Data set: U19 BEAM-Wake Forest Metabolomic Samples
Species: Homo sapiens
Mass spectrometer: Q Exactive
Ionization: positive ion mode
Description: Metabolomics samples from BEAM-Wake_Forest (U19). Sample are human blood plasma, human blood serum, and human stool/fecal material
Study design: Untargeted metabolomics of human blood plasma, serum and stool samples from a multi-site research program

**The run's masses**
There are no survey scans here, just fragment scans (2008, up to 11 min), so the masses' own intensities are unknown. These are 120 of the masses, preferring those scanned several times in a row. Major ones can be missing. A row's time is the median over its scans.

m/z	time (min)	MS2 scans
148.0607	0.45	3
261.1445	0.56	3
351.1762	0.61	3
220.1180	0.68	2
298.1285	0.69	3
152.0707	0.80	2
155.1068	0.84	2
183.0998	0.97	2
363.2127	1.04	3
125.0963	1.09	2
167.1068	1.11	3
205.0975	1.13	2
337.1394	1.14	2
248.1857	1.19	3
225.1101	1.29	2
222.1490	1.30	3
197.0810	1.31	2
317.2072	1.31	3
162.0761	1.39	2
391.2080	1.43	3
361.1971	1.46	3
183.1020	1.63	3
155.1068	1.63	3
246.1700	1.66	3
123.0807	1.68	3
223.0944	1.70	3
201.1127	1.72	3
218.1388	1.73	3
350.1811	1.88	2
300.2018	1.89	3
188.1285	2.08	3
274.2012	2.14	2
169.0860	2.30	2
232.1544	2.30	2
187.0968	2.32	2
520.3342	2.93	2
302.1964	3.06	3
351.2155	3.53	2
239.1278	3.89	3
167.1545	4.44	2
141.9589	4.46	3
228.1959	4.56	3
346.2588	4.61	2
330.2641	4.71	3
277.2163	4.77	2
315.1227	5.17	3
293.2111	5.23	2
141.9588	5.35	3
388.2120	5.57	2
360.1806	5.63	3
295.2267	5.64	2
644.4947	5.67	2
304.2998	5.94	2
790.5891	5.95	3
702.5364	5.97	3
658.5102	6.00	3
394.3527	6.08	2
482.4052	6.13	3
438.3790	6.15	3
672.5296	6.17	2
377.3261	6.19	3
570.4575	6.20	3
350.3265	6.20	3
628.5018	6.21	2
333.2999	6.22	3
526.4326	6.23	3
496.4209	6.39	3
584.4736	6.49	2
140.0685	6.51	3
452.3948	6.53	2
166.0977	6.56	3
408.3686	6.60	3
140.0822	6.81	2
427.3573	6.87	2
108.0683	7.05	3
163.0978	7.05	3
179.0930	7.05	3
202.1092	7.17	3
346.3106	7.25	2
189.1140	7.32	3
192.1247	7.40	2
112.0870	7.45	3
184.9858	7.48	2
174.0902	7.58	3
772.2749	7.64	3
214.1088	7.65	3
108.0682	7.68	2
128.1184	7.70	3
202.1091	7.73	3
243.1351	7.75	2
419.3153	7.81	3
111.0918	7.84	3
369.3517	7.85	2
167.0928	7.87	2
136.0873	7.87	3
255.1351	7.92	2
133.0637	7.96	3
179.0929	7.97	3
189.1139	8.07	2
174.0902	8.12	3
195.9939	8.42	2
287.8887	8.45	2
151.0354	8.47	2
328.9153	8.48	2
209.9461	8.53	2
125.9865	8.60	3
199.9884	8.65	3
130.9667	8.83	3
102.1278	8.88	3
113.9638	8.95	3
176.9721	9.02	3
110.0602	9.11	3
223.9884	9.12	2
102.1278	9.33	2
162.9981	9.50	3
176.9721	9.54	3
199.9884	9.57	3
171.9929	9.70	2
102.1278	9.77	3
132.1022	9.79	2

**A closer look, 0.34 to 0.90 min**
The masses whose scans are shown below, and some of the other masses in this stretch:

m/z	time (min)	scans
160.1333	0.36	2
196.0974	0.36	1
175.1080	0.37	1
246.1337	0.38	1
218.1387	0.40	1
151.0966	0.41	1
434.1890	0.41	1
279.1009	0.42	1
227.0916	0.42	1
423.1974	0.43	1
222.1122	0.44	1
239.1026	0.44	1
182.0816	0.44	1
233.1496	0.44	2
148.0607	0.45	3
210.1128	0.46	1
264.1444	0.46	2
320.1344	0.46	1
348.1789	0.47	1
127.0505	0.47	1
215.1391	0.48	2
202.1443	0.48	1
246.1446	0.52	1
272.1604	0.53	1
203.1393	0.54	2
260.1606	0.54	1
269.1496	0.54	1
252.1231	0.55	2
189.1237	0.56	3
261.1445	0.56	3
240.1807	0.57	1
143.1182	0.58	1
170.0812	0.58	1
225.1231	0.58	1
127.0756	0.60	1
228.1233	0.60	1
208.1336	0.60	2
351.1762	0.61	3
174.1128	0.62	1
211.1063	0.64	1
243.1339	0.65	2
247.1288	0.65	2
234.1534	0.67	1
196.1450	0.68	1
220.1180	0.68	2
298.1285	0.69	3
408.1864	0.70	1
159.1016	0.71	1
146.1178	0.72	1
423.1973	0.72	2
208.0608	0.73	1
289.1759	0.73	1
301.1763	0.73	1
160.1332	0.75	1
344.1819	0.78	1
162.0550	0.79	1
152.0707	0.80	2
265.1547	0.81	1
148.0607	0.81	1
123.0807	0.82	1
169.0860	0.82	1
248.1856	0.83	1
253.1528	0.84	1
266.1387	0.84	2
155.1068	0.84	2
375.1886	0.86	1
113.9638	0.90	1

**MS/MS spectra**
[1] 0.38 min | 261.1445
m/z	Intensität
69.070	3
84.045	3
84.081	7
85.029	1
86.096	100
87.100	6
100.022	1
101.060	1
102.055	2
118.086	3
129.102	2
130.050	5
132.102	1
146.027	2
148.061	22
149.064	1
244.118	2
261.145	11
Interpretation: Level 2: Leu-Glu | C11H20N2O5 | [M+H]+ | OC(=O)C(CCC(=O)O)NC(=O)C(N)CC(C)C The spectrum does not separate it from Isoleucylglutamate (CCC(C)C(N)C(=O)NC(CCC(=O)O)C(=O)O).
Peak formulas, by exact mass:
69.070 = C5H9+
84.045 = C4H6NO+
84.081 = C5H10N+
85.029 = C4H5O2+
86.096 = C5H12N+
102.055 = C4H8NO2+
118.086 = C5H12NO2+
129.102 = C6H13N2O+
130.050 = C5H8NO3+
148.061 = C5H10NO4+
261.145 = precursor

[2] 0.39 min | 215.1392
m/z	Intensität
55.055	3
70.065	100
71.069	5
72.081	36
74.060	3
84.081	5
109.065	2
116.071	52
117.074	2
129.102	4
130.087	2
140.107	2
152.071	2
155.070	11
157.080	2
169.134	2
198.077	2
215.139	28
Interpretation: C10H19N2O3+; most likely C10H18N2O3 as [M+H]+. No structure assigned. Class: Carboxylic acids and derivatives.
Peak formulas, by exact mass:
70.065 = C4H8N+
72.081 = C4H10N+
84.081 = C5H10N+
116.071 = C5H10NO2+ (C5H9NO lost)
155.070 = C8H11O3+ (C2H8N2 lost)
215.139 = precursor

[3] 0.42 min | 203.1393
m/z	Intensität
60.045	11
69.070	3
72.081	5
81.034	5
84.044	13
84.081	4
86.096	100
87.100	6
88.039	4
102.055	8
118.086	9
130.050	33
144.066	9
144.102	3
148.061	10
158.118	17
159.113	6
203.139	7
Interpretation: C9H19N2O3+; most likely C9H18N2O3 as [M+H]+. No structure assigned. Class: Carboxylic acids and derivatives.
Peak formulas, by exact mass:
60.045 = C2H6NO+
72.081 = C4H10N+
81.034 = C5H5O+
84.044 = C4H6NO+
84.081 = C5H10N+
86.096 = C5H12N+
88.039 = C3H6NO2+
102.055 = C4H8NO2+
118.086 = C5H12NO2+ (C4H7NO lost)
130.050 = C5H8NO3+ (C4H11N lost)
144.066 = C6H10NO3+ (C3H9N lost)
158.118 = C8H16NO2+ (CH3NO lost)
159.113 = C7H15N2O2+ (C2H4O lost)
203.139 = precursor
Chance of each structure for C9H18N2O3 [M+H]+:
Leu-ala, CC(C)CC(N)C(=O)NC(C)C(=O)O, p=0.21
H-ile-ala-oh, CCC(C)C(N)C(=O)NC(C)C(=O)O, p=0.06
not listed, p=0.73

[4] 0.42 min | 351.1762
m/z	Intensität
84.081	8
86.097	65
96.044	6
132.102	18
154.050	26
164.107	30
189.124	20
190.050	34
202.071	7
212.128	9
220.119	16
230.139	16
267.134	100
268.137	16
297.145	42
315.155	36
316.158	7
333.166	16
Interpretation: C14H27N2O8+; most likely C14H26N2O8 as [M+H]+. No structure assigned. Class: Carboxylic acids and derivatives.
Peak formulas, by exact mass:
84.081 = C5H10N+
86.097 = C5H12N+
96.044 = C5H6NO+
132.102 = C6H14NO2+
154.050 = C7H8NO3+
164.107 = C10H14NO+
189.124 = C8H17N2O3+
190.050 = C10H8NO3+
202.071 = C8H12NO5+
212.128 = C11H18NO3+
230.139 = C11H20NO4+
267.134 = C13H19N2O4+
297.145 = C14H21N2O5+ (3 H2O lost)
315.155 = C14H23N2O6+ (2 H2O lost)
333.166 = C14H25N2O7+ (H2O lost)
Chance of each structure for C14H26N2O8 [M+H]+:
CC(C)CC(NCC(=O)C(O)C(O)C(O)CO)C(=O)NCC(=O)O (in silico), p=0.10
CC(C)CC(NC(C=O)C(O)C(O)C(O)CO)C(=O)NCC(=O)O (in silico), p=0.03
not listed, p=0.87

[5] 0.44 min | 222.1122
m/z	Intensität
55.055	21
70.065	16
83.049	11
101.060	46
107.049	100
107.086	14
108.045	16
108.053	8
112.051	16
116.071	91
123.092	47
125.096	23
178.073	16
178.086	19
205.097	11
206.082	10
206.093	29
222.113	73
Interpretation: C12H16NO3+; most likely C12H15NO3 as [M+H]+. No structure assigned.
Peak formulas, by exact mass:
55.055 = C4H7+
70.065 = C4H8N+
83.049 = C5H7O+
101.060 = C5H9O2+
107.049 = C7H7O+
107.086 = C8H11+
108.045 = C6H6NO+
116.071 = C5H10NO2+
125.096 = C8H13O+ (C4H3NO2 lost)
178.086 = C10H12NO2+ (C2H4O lost)
206.082 = C11H12NO3+ (CH4 lost)
222.113 = precursor

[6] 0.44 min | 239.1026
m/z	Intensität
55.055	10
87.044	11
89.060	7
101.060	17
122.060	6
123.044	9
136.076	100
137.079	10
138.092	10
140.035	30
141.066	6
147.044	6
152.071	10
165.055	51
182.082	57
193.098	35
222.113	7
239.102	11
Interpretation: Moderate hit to Gly-Tyr, NCC(=O)NC(Cc1ccc(O)cc1)C(=O)O; C11H14N2O4 as [M+H]+. The formula is firmer than the structure. Class: Organic acids and derivatives > Carboxylic acids and derivatives.
Peak formulas, by exact mass:
123.044 = C7H7O2+
136.076 = C8H10NO+
140.035 = C6H6NO3+ (C5H9NO lost)
147.044 = C9H7O2+ (C2H8N2O2 lost)
165.055 = C9H9O3+ (C2H6N2O lost)
182.082 = C9H12NO3+ (C2H3NO lost)
193.098 = C10H13N2O2+ (CH2O2 lost)
239.102 = precursor

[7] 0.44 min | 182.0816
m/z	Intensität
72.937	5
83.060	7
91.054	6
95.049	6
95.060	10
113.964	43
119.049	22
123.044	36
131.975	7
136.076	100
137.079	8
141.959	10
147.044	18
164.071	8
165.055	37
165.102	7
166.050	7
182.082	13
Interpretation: The ion is C9H12NO3+. Class: Carboxylic acids and derivatives. May be an in-source fragment.
Peak formulas, by exact mass:
91.054 = C7H7+ (C2H5NO3 lost)
95.049 = C6H7O+ (C3H5NO2 lost)
119.049 = C8H7O+ (CH5NO2 lost)
123.044 = C7H7O2+ (C2H5NO lost)
136.076 = C8H10NO+ (CH2O2 lost)
147.044 = C9H7O2+ (H2O + NH3 lost)
164.071 = C9H10NO2+ (H2O lost)
165.055 = C9H9O3+ (NH3 lost)
166.050 = C8H8NO3+ (CH4 lost)
182.082 = precursor

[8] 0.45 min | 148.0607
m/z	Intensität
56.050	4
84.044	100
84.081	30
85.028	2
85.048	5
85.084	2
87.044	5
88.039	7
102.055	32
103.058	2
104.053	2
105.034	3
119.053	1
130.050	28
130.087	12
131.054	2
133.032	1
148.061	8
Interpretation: Formula C5H9NO4, ion [M+H]+. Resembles glutamic acid (NC(CCC(=O)O)C(=O)O) but not peak for peak; possibly an isomer. Compound class: Carboxylic acids and derivatives.
Peak formulas, by exact mass:
56.050 = C3H6N+ (C2H4O4 lost)
84.044 = C4H6NO+ (CH2O2 + H2O lost)
85.028 = C4H5O2+ (CH5NO2 lost)
102.055 = C4H8NO2+ (CH2O2 lost)
130.050 = C5H8NO3+ (H2O lost)
148.061 = precursor

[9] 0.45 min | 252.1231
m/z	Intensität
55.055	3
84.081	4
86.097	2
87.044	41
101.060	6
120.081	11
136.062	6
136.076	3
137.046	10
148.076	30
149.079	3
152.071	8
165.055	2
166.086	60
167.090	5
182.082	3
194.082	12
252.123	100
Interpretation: The ion is C13H18NO4+.
Peak formulas, by exact mass:
55.055 = C4H7+
84.081 = C5H10N+
87.044 = C4H7O2+
101.060 = C5H9O2+
120.081 = C8H10N+
136.076 = C8H10NO+
148.076 = C9H10NO+
152.071 = C8H10NO2+
166.086 = C9H12NO2+ (C4H6O2 lost)
182.082 = C9H12NO3+ (C4H6O lost)
194.082 = C10H12NO3+ (C3H6O lost)
252.123 = precursor

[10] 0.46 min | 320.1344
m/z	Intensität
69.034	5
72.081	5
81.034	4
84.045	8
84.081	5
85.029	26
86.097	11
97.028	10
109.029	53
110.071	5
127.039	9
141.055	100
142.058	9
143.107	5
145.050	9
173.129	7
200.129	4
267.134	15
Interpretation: C13H22NO8+; most likely C13H18O8 as [M+NH4]+. No structure assigned. Class: Organooxygen compounds.
Peak formulas, by exact mass:
69.034 = C4H5O+
85.029 = C4H5O2+
97.028 = C5H5O2+
109.029 = C6H5O2+
127.039 = C6H7O3+
141.055 = C7H9O3+
143.107 = C8H15O2+
145.050 = C6H9O4+
200.129 = C10H18NO3+
Chance of each structure for C13H18O8 [M+NH4]+:
Methoxybenzenediol + O-Hex, COc1cc(O)ccc1OC1OC(CO)C(O)C(O)C1O, p=0.26
COc1cc(O)cc(OC2OC(CO)C(O)C(O)C2O)c1, p=0.13
Tachioside, COc1cc(OC2OC(CO)C(O)C(O)C2O)ccc1O, p=0.12
COc1ccc(O)c(OC2OC(CO)C(O)C(O)C2O)c1, p=0.07
COc1c(O)cccc1OC1OC(CO)C(O)C(O)C1O, p=0.06
not listed, p=0.36

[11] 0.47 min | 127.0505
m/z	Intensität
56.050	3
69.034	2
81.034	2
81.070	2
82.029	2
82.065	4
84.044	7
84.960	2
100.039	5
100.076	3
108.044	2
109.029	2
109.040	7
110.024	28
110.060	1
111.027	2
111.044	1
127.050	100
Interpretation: Formula C5H6N2O2, ion [M+H]+. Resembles Thymine (Cc1c[nH]c(=O)[nH]c1=O) but not peak for peak; possibly an isomer. Belongs to Diazines.
Peak formulas, by exact mass:
56.050 = C3H6N+ (C2HNO2 lost)
82.029 = C4H4NO+ (CH3NO lost)
84.044 = C4H6NO+ (HNCO lost)
109.040 = C5H5N2O+ (H2O lost)
110.024 = C5H4NO2+ (NH3 lost)
127.050 = precursor

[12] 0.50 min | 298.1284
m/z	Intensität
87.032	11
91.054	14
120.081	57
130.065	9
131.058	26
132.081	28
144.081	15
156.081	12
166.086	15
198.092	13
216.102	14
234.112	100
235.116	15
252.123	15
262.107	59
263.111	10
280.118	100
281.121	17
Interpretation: Level 3: related to the [M+H]+ ion of a known compound, O=CC(NC(Cc1ccccc1)C(=O)O)C(O)C(O)C(O)CO, with -CH2O (-30.0106 Da). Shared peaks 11, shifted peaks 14. Ion C14H20NO6+, neutral C14H19NO6. The scaffold is a hypothesis.
Peak formulas, by exact mass:
91.054 = C7H7+
120.081 = C8H10N+
130.065 = C9H8N+
132.081 = C9H10N+
144.081 = C10H10N+
156.081 = C11H10N+
166.086 = C9H12NO2+
198.092 = C13H12NO+
216.102 = C13H14NO2+
234.112 = C13H16NO3+ (CH2O2 + H2O lost)
252.123 = C13H18NO4+ (CH2O2 lost)
262.107 = C14H16NO4+ (2 H2O lost)
280.118 = C14H18NO5+ (H2O lost)

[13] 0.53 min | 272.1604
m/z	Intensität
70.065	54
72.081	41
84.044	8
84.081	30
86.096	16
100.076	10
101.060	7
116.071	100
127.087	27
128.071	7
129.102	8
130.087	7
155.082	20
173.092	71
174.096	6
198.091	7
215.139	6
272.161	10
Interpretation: C12H22N3O4+; most likely C12H21N3O4 as [M+H]+. No structure assigned.
Peak formulas, by exact mass:
70.065 = C4H8N+
72.081 = C4H10N+
84.044 = C4H6NO+
84.081 = C5H10N+
86.096 = C5H12N+
100.076 = C5H10NO+
101.060 = C5H9O2+
116.071 = C5H10NO2+
127.087 = C6H11N2O+
128.071 = C6H10NO2+
129.102 = C6H13N2O+
130.087 = C6H12NO2+
155.082 = C7H11N2O2+
173.092 = C7H13N2O3+ (C5H9NO lost)
215.139 = C10H19N2O3+ (C2H3NO lost)
272.161 = precursor
Chance of each structure for C12H21N3O4 [M+H]+:
Val-Gly-Pro, CC(C)C(N)C(=O)NCC(=O)N1CCCC1C(=O)O, p=0.18
Gly-Val-Pro, CC(C)C(NC(=O)CN)C(=O)N1CCCC1C(=O)O, p=0.07
not listed, p=0.75

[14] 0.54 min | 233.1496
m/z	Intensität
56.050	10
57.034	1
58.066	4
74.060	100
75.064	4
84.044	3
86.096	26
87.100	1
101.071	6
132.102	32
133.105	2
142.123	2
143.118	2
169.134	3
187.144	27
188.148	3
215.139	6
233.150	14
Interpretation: The ion is C10H21N2O4+. Class: Carboxylic acids and derivatives.
Peak formulas, by exact mass:
56.050 = C3H6N+
74.060 = C3H8NO+
86.096 = C5H12N+
101.071 = C4H9N2O+
132.102 = C6H14NO2+
187.144 = C9H19N2O2+ (CH2O2 lost)
215.139 = C10H19N2O3+ (H2O lost)
233.150 = precursor

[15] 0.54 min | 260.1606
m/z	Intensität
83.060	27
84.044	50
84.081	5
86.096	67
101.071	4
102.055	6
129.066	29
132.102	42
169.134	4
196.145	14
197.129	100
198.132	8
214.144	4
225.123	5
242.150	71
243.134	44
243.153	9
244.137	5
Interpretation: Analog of gamma-Glutamylleucine (CC(C)CC(NC(=O)CCC(N)C(=O)O)C(=O)O); mass difference -0.9840, +HN -O. 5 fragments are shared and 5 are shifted. Likely C11H21N3O4, observed as [M+H]+. Treat the relationship as a lead only.
Peak formulas, by exact mass:
83.060 = C4H7N2+
84.044 = C4H6NO+
86.096 = C5H12N+
101.071 = C4H9N2O+
102.055 = C4H8NO2+
129.066 = C5H9N2O2+
132.102 = C6H14NO2+
169.134 = C9H17N2O+ (C2H5NO3 lost)
197.129 = C10H17N2O2+ (CH5NO2 lost)
242.150 = C11H20N3O3+ (H2O lost)
243.134 = C11H19N2O4+ (NH3 lost)

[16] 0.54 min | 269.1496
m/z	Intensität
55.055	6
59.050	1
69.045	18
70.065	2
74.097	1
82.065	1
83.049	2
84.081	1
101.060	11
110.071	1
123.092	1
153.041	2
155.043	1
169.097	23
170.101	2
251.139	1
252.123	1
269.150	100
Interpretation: Tentative composition C13H21N2O4+.
Peak formulas, by exact mass:
55.055 = C4H7+
69.045 = C3H5N2+
70.065 = C4H8N+
83.049 = C5H7O+
84.081 = C5H10N+
101.060 = C5H9O2+
169.097 = C8H13N2O2+
251.139 = C13H19N2O3+ (H2O lost)
269.150 = precursor
Chance of each structure for C13H21N2O4 [M]+:
O=C(O)CCCCn1cc[n+](CCCCC(=O)O)c1 (in silico), p=0.17
not listed, p=0.83

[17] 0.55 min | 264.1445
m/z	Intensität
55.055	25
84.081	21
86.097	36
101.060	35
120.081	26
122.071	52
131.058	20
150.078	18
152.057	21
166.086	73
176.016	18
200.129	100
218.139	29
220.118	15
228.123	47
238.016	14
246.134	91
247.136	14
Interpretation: C11H22NO6+; most likely C11H21NO6 as [M+H]+. No structure assigned.
Peak formulas, by exact mass:
55.055 = C4H7+
84.081 = C5H10N+
86.097 = C5H12N+
101.060 = C5H9O2+
120.081 = C8H10N+
166.086 = C9H12NO2+
200.129 = C10H18NO3+ (CH2O2 + H2O lost)
218.139 = C10H20NO4+ (CH2O2 lost)
220.118 = C9H18NO5+ (C2H4O lost)
228.123 = C11H18NO4+ (2 H2O lost)
246.134 = C11H20NO5+ (H2O lost)
Chance of each structure for C11H21NO6 [M+H]+:
CC(C)CC(NC(=O)C(O)C(O)C(C)O)C(=O)O (in silico), p=0.09
CCC(C)C(NC(=O)C(O)C(O)C(C)O)C(=O)O (in silico), p=0.08
not listed, p=0.83

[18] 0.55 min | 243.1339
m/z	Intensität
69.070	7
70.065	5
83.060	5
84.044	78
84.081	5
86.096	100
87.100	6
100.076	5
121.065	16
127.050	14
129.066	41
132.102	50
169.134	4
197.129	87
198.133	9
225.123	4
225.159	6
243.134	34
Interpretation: Level 3: related to the [M+H]+ ion of Pyroglutamylvaline, CC(C)C(NC(=O)C1CCC(=O)N1)C(=O)O, with +CH2 (+14.0157 Da). 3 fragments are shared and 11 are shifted. Ion C11H19N2O4+, neutral C11H18N2O4. Suggests one more CH2 (methylated form or homolog). The scaffold is a hypothesis.
Peak formulas, by exact mass:
69.070 = C5H9+
70.065 = C4H8N+
84.044 = C4H6NO+
84.081 = C5H10N+
86.096 = C5H12N+
100.076 = C5H10NO+
129.066 = C5H9N2O2+
132.102 = C6H14NO2+
169.134 = C9H17N2O+ (C2H2O3 lost)
197.129 = C10H17N2O2+ (CH2O2 lost)
225.123 = C11H17N2O3+ (H2O lost)
243.134 = precursor

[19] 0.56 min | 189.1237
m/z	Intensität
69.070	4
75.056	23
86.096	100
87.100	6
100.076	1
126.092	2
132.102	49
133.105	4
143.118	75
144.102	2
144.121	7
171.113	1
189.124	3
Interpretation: The ion is C8H17N2O3+.
Peak formulas, by exact mass:
75.056 = C2H7N2O+
86.096 = C5H12N+
132.102 = C6H14NO2+ (C2H3NO lost)
143.118 = C7H15N2O+ (CH2O2 lost)
189.124 = precursor

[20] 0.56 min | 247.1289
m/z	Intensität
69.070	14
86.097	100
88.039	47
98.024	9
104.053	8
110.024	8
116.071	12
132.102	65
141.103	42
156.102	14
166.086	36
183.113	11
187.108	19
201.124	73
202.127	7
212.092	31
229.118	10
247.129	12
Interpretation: [M+H]+ of aspartylleucine (C10H18N2O5); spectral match. CC(C)CC(NC(=O)C(N)CC(=O)O)C(=O)O Isomers are not excluded. Compound class: Organic acids and derivatives > Carboxylic acids and derivatives.
Peak formulas, by exact mass:
69.070 = C5H9+
86.097 = C5H12N+
88.039 = C3H6NO2+
98.024 = C4H4NO2+
110.024 = C5H4NO2+
116.071 = C5H10NO2+
132.102 = C6H14NO2+
141.103 = C7H13N2O+
156.102 = C8H14NO2+ (C2H5NO3 lost)
166.086 = C9H12NO2+
183.113 = C9H15N2O2+ (CH2O2 + H2O lost)
187.108 = C8H15N2O3+ (C2H4O2 lost)
201.124 = C9H17N2O3+ (CH2O2 lost)
212.092 = C10H14NO4+ (H2O + NH3 lost)
229.118 = C10H17N2O4+ (H2O lost)
247.129 = precursor

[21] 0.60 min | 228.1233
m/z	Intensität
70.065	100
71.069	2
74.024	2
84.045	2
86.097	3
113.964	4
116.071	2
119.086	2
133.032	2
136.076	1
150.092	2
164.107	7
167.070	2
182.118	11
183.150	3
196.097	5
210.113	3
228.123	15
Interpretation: The ion is C11H18NO4+. Class: Carboxylic acids and derivatives.
Peak formulas, by exact mass:
70.065 = C4H8N+
164.107 = C10H14NO+ (CH2O2 + H2O lost)
182.118 = C10H16NO2+ (CH2O2 lost)
196.097 = C10H14NO3+ (CH4O lost)
228.123 = precursor

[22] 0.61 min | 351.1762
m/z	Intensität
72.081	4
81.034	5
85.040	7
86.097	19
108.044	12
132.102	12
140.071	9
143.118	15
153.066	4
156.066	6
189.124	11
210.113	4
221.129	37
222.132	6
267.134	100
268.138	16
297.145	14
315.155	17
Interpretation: C14H27N2O8+; most likely C14H26N2O8 as [M+H]+. No structure assigned. Class: Carboxylic acids and derivatives.
Peak formulas, by exact mass:
72.081 = C4H10N+
81.034 = C5H5O+
85.040 = C3H5N2O+
86.097 = C5H12N+
108.044 = C6H6NO+
132.102 = C6H14NO2+
140.071 = C7H10NO2+
143.118 = C7H15N2O+
156.066 = C7H10NO3+
189.124 = C8H17N2O3+
210.113 = C11H16NO3+
221.129 = C12H17N2O2+
267.134 = C13H19N2O4+
297.145 = C14H21N2O5+ (3 H2O lost)
315.155 = C14H23N2O6+ (2 H2O lost)

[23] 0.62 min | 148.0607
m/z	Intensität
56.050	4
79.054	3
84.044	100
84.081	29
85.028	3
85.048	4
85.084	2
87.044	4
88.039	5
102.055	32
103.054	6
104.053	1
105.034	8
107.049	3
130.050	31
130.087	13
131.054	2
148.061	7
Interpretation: glutamic acid, NC(CCC(=O)O)C(=O)O; C5H9NO4, [M+H]+. No standard was run.
Peak formulas, by exact mass:
84.044 = C4H6NO+ (CH2O2 + H2O lost)
88.039 = C3H6NO2+ (C2H4O2 lost)
102.055 = C4H8NO2+ (CH2O2 lost)
130.050 = C5H8NO3+ (H2O lost)
148.061 = precursor
Chance of each structure for C5H9NO4 [M+H]+:
glutamic acid, NC(CCC(=O)O)C(=O)O, p=0.98
not listed, p=0.02

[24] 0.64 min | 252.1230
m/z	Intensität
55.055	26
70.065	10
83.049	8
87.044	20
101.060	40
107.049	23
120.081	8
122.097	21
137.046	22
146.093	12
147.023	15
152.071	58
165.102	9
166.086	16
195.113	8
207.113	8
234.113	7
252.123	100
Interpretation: The ion is C13H18NO4+.
Peak formulas, by exact mass:
55.055 = C4H7+
70.065 = C4H8N+
83.049 = C5H7O+
87.044 = C4H7O2+
101.060 = C5H9O2+
107.049 = C7H7O+
120.081 = C8H10N+
122.097 = C8H12N+
152.071 = C8H10NO2+
166.086 = C9H12NO2+ (C4H6O2 lost)
234.113 = C13H16NO3+ (H2O lost)
252.123 = precursor

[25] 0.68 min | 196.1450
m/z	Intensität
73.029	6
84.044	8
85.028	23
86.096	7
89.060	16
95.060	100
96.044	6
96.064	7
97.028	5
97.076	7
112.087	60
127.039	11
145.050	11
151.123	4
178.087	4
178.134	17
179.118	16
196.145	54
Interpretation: Level 3: C10H17N3O | [M+H]+ | CCCCC(=O)NCCc1c[nH]cn1 or isomer.
Peak formulas, by exact mass:
86.096 = C5H12N+
95.060 = C5H7N2+
112.087 = C5H10N3+ (C5H8O lost)
178.134 = C10H16N3+ (H2O lost)
179.118 = C10H15N2O+ (NH3 lost)
196.145 = precursor

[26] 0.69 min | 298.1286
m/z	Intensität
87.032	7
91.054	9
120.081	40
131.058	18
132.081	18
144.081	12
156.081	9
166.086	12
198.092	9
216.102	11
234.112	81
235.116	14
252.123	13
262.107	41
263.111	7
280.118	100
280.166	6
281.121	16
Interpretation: Level 3: related to the [M+H]+ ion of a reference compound, O=CC(NC(Cc1ccccc1)C(=O)O)C(O)C(O)C(O)CO, with -CH2O (-30.0106 Da). (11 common, 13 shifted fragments) Ion C14H20NO6+, neutral C14H19NO6. Treat the relationship as a lead only.
Peak formulas, by exact mass:
91.054 = C7H7+
120.081 = C8H10N+
132.081 = C9H10N+
144.081 = C10H10N+
156.081 = C11H10N+
166.086 = C9H12NO2+
198.092 = C13H12NO+
216.102 = C13H14NO2+
234.112 = C13H16NO3+ (CH2O2 + H2O lost)
252.123 = C13H18NO4+ (CH2O2 lost)
262.107 = C14H16NO4+ (2 H2O lost)
280.118 = C14H18NO5+ (H2O lost)

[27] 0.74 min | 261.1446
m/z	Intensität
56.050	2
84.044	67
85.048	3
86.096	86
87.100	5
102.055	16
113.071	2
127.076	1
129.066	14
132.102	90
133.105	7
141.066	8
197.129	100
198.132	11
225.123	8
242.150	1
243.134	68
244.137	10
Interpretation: C11H21N2O5+; most likely C11H20N2O5 as [M+H]+. No structure assigned. Class: Carboxylic acids and derivatives.
Peak formulas, by exact mass:
84.044 = C4H6NO+
86.096 = C5H12N+
102.055 = C4H8NO2+
129.066 = C5H9N2O2+
132.102 = C6H14NO2+
141.066 = C6H9N2O2+
197.129 = C10H17N2O2+ (CH2O2 + H2O lost)
225.123 = C11H17N2O3+ (2 H2O lost)
243.134 = C11H19N2O4+ (H2O lost)
Chance of each structure for C11H20N2O5 [M+H]+:
glutamylisoleucine, CCC(C)C(NC(=O)C(N)CCC(=O)O)C(=O)O, p=0.43
Glu-Leu, CC(C)CC(NC(=O)C(N)CCC(=O)O)C(=O)O, p=0.03
gamma-Glu-Ile, CCC(C)C(NC(=O)CCC(N)C(=O)O)C(=O)O, p=0.03
not listed, p=0.51

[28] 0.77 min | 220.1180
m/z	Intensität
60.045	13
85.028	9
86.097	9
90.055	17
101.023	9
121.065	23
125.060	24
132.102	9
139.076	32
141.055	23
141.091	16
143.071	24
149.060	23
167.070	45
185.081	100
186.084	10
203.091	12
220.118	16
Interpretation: C9H18NO5+; most likely C9H14O5 as [M+NH4]+. No structure assigned.
Peak formulas, by exact mass:
85.028 = C4H5O2+
101.023 = C4H5O3+
121.065 = C8H9O+
125.060 = C7H9O2+
139.076 = C8H11O2+
141.055 = C7H9O3+
141.091 = C8H13O2+ (CH5NO3 lost)
143.071 = C7H11O3+ (C2H7NO2 lost)
149.060 = C9H9O2+
167.070 = C9H11O3+ (2 H2O + NH3 lost)
185.081 = C9H13O4+ (H2O + NH3 lost)
203.091 = C9H15O5+ (NH3 lost)
220.118 = precursor
Chance of each structure for C9H14O5 [M+NH4]+:
3-hydroxy-4-(6-oxooxan-2-yl)butanoic acid, O=C(O)CC(O)CC1CCCC(=O)O1, p=0.04
4-oxononanedioic acid, O=C(O)CCCCC(=O)CCC(=O)O, p=0.04
O=C(O)CCC1CCC(CC(=O)O)O1 (in silico), p=0.03
not listed, p=0.89

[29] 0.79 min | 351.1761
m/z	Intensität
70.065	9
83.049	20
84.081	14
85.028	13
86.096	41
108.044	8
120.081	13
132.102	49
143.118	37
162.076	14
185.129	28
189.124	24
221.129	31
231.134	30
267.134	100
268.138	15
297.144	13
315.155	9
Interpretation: C14H27N2O8+; most likely C14H26N2O8 as [M+H]+. No structure assigned. Class: Carboxylic acids and derivatives.
Peak formulas, by exact mass:
70.065 = C4H8N+
83.049 = C5H7O+
84.081 = C5H10N+
85.028 = C4H5O2+
86.096 = C5H12N+
108.044 = C6H6NO+
120.081 = C8H10N+
132.102 = C6H14NO2+
143.118 = C7H15N2O+
162.076 = C6H12NO4+
185.129 = C9H17N2O2+
189.124 = C8H17N2O3+
221.129 = C12H17N2O2+
231.134 = C10H19N2O4+
267.134 = C13H19N2O4+
297.144 = C14H21N2O5+ (3 H2O lost)
315.155 = C14H23N2O6+ (2 H2O lost)

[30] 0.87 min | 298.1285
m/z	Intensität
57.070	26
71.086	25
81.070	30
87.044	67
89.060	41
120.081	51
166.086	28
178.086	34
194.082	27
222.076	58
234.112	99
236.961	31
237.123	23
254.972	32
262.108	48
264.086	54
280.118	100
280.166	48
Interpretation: C14H20NO6+; most likely C14H19NO6 as [M+H]+. No structure assigned.
Peak formulas, by exact mass:
57.070 = C4H9+
71.086 = C5H11+
81.070 = C6H9+
87.044 = C4H7O2+
89.060 = C4H9O2+
120.081 = C8H10N+
166.086 = C9H12NO2+
178.086 = C10H12NO2+
194.082 = C10H12NO3+
222.076 = C11H12NO4+ (C3H8O2 lost)
234.112 = C13H16NO3+ (CH2O2 + H2O lost)
262.108 = C14H16NO4+ (2 H2O lost)
264.086 = C13H14NO5+
280.118 = C14H18NO5+ (H2O lost)
Chance of each structure for C14H19NO6 [M+H]+:
O=C(O)C(Cc1ccccc1)NCC(=O)C(O)C(O)CO, p=0.11
CC(O)C(O)C(O)C(=O)NC(Cc1ccccc1)C(=O)O (in silico), p=0.05
not listed, p=0.84

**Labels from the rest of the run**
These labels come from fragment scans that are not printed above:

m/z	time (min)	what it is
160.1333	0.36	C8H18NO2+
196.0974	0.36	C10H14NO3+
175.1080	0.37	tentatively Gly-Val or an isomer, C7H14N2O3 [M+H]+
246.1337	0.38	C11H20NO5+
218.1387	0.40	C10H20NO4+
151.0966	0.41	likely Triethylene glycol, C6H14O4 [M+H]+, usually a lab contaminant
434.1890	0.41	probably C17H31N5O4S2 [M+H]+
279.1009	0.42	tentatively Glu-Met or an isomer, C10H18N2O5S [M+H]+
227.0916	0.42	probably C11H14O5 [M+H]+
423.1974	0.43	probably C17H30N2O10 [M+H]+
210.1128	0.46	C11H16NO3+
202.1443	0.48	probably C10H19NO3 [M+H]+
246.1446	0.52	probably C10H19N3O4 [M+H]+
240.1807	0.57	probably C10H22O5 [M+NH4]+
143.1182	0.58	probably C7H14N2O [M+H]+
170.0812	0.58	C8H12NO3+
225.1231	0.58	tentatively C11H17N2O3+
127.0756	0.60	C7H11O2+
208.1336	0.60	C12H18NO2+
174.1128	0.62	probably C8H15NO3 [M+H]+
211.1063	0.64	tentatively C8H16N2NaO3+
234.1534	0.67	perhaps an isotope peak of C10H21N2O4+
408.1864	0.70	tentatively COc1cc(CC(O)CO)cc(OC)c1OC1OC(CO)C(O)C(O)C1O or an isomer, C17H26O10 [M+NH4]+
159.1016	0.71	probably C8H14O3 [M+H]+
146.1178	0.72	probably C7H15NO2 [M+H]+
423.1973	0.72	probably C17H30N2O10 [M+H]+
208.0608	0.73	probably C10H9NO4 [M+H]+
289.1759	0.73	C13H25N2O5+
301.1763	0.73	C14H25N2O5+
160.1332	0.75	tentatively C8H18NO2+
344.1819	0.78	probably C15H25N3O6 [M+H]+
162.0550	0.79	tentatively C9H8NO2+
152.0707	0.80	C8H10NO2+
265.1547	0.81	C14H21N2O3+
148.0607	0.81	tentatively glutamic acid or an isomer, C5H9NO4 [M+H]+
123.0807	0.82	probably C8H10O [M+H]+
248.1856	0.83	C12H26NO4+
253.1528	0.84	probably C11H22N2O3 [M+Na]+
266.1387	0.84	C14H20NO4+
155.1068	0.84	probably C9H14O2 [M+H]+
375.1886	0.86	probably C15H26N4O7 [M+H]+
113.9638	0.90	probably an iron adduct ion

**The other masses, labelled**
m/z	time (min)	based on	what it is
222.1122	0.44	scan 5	probably C12H15NO3 [M+H]+
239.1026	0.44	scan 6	tentatively Gly-Tyr or an isomer, C11H14N2O4 [M+H]+
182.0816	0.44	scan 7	C9H12NO3+
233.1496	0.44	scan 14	C10H21N2O4+
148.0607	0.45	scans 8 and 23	glutamic acid, C5H9NO4 [M+H]+
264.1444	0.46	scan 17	probably C11H21NO6 [M+H]+
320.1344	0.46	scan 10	probably C13H18O8 [M+NH4]+
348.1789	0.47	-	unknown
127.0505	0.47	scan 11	tentatively Thymine or an isomer, C5H6N2O2 [M+H]+
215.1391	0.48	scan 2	probably C10H18N2O3 [M+H]+
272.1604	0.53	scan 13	probably C12H21N3O4 [M+H]+
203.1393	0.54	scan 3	probably C9H18N2O3 [M+H]+
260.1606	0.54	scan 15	probably C11H21N3O4 [M+H]+
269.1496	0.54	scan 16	tentatively C13H21N2O4+
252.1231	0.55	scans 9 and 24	C13H18NO4+
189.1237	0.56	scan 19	C8H17N2O3+
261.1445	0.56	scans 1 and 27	putatively Leu-Glu or an isomer, C11H20N2O5 [M+H]+
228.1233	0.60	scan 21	C11H18NO4+
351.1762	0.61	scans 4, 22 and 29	probably C14H26N2O8 [M+H]+
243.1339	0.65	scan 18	probably C11H18N2O4 [M+H]+
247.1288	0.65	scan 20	putatively aspartylleucine or an isomer, C10H18N2O5 [M+H]+
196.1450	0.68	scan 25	tentatively CCCCC(=O)NCCc1c[nH]cn1 or an isomer, C10H17N3O [M+H]+
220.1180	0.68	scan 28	probably C9H14O5 [M+NH4]+
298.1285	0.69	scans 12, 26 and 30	probably C14H19NO6 [M+H]+
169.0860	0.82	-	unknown